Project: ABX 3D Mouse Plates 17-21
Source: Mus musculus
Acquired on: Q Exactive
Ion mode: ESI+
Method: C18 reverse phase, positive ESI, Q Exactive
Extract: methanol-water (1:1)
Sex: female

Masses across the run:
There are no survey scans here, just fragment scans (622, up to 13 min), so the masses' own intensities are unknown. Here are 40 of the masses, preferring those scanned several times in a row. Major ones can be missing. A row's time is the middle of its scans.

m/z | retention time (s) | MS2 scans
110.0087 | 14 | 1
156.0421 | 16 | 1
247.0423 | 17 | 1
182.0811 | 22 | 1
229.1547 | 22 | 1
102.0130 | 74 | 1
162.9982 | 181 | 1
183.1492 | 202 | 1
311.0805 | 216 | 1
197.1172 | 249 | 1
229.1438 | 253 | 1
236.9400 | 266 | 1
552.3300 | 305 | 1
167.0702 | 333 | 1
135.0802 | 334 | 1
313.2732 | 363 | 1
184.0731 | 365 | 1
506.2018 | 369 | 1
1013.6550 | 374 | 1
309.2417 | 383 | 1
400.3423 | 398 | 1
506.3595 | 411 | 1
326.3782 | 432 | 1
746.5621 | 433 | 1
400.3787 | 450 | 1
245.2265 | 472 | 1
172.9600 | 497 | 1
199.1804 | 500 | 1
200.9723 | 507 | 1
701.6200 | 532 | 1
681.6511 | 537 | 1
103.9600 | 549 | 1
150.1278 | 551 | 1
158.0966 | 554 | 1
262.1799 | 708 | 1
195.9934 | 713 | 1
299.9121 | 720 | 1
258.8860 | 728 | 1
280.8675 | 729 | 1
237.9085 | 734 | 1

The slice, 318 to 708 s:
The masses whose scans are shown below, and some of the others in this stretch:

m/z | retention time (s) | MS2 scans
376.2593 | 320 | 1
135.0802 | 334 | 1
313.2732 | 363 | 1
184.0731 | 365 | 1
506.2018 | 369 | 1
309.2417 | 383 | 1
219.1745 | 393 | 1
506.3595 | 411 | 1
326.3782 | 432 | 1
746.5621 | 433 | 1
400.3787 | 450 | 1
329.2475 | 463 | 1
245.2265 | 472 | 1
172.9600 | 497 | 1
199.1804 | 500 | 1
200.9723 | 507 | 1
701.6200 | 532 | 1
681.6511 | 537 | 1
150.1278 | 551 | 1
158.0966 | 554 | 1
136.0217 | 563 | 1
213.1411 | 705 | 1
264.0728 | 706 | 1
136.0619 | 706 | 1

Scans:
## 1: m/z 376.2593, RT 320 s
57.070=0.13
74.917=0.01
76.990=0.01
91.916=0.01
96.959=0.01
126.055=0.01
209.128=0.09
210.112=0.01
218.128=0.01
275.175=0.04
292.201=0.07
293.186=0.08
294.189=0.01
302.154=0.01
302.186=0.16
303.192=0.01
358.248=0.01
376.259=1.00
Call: Ion formula C21H34N3O3+; adduct and structure open. Estimated probability 0.93. Likely class: Benzene and substituted derivatives.
Peak assignments: 376.259 C21H34N3O3+ (precursor) | 358.248 C21H32N3O2+ (loss of H2O) | 302.186 C17H24N3O2+ (loss of C4H10O) | 293.186 C16H25N2O3+ (loss of C5H9N) | 292.201 C16H26N3O2+ (loss of C5H8O) | 275.175 C16H23N2O2+ (loss of C5H11NO) | 210.112 C11H16NO3+ (loss of C10H18N2) | 209.128 C11H17N2O2+ (loss of C10H17NO) | 126.055 C6H8NO2+ | 57.070 C4H9+

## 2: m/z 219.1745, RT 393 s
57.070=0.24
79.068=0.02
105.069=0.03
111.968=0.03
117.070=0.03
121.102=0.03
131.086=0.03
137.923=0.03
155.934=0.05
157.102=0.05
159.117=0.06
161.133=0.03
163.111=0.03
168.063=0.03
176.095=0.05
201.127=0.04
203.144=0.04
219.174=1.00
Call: Ion formula C15H23O+; adduct and structure open. Estimated probability 0.94.
Peak assignments: 219.174 C15H23O+ (precursor) | 203.144 C14H19O+ (loss of CH4) | 163.111 C11H15O+ (loss of C4H8) | 161.133 C12H17+ (loss of C3H6O) | 159.117 C12H15+ (loss of C3H8O) | 157.102 C12H13+ | 131.086 C10H11+ (loss of C5H12O) | 121.102 C9H13+ (loss of C6H10O) | 117.070 C9H9+ (loss of C6H14O) | 105.069 C8H9+ (loss of C7H14O) | 57.070 C4H9+ (loss of C11H14O)

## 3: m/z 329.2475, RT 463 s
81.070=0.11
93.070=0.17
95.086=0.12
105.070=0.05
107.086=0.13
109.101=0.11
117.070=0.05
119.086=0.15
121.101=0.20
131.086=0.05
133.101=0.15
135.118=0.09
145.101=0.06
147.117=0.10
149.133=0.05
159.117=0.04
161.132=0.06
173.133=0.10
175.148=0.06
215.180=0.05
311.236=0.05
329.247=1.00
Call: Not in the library, but it fragments like 2-Androstenone (CC12CCC3C(CCC4CC=CCC43C)C1CCC2=O) offset by +56.0262 = +C3H4O. Formula C22H32O2, [M+H]+. Treat the relationship as a lead only.
Peak assignments: 329.247 C22H33O2+ (precursor) | 311.236 C22H31O+ (loss of H2O) | 215.180 C16H23+ (loss of C6H10O2) | 175.148 C13H19+ (loss of C9H14O2) | 173.133 C13H17+ (loss of C9H16O2) | 161.132 C12H17+ (loss of C10H16O2) | 159.117 C12H15+ (loss of C10H18O2) | 149.133 C11H17+ (loss of C11H16O2) | 147.117 C11H15+ (loss of C11H18O2) | 145.101 C11H13+ (loss of C11H20O2) | 135.118 C10H15+ (loss of C12H18O2) | 133.101 C10H13+ (loss of C12H20O2) | 131.086 C10H11+ (loss of C12H22O2) | 121.101 C9H13+ | 119.086 C9H11+ | 117.070 C9H9+ | 109.101 C8H13+ | 107.086 C8H11+ | 105.070 C8H9+ | 95.086 C7H11+ | 93.070 C7H9+ | 81.070 C6H9+

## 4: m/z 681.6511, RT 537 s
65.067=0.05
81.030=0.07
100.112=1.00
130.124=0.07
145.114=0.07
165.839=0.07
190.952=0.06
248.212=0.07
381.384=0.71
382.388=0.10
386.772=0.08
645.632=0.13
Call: Ion formula C42H85N2O4+; adduct and structure open. Estimated probability 0.99.
Ranked candidates for C42H84N2O4 [M+H]+: CCCCCCC(O)CCCCCCCCCCC(=O)NCCCCCCNC(=O)CCCCCCCCCCC(O)CCCCCC, p=0.12 | none of these, p=0.88
Peak assignments: 381.384 C24H49N2O+ | 100.112 C6H14N+

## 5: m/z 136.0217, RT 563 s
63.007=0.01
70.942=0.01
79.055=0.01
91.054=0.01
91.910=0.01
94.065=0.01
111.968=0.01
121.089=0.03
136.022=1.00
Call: Ion formula C7H6NS+; adduct and structure open. A better scan would help confirm this.

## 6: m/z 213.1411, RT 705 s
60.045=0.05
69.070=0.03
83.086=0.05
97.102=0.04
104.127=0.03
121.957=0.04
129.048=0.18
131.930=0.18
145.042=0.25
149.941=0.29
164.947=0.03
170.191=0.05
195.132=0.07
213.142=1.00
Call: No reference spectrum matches. Formula: undetermined.

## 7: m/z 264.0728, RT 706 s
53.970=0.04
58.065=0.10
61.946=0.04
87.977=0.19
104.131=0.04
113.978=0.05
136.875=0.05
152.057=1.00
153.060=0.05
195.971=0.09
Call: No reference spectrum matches. Formula: undetermined.

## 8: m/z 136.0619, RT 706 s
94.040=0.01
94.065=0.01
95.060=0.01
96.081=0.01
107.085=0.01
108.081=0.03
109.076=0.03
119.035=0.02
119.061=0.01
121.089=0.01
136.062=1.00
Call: Ion formula C5H6N5+; adduct and structure open.

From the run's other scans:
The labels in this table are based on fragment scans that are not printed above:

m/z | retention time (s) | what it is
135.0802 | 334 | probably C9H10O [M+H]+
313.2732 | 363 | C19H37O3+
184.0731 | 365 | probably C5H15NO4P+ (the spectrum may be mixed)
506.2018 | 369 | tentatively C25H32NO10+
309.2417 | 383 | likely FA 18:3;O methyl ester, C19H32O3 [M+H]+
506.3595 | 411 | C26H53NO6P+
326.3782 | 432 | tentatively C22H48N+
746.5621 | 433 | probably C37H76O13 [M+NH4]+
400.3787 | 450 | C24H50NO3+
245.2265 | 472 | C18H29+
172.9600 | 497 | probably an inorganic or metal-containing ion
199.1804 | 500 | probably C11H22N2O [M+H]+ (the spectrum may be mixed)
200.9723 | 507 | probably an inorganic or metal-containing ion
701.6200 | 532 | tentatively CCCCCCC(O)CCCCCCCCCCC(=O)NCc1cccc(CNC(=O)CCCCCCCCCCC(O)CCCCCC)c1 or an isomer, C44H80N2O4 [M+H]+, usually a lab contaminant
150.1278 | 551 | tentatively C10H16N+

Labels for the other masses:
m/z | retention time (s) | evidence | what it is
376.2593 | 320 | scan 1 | C21H34N3O3+
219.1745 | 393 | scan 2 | C15H23O+
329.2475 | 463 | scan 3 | probably C22H32O2 [M+H]+
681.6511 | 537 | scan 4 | C42H85N2O4+
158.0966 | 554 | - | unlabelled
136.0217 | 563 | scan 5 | probably C7H6NS+
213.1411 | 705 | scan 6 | unlabelled
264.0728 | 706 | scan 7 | unlabelled
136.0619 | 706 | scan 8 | probably C5H6N5+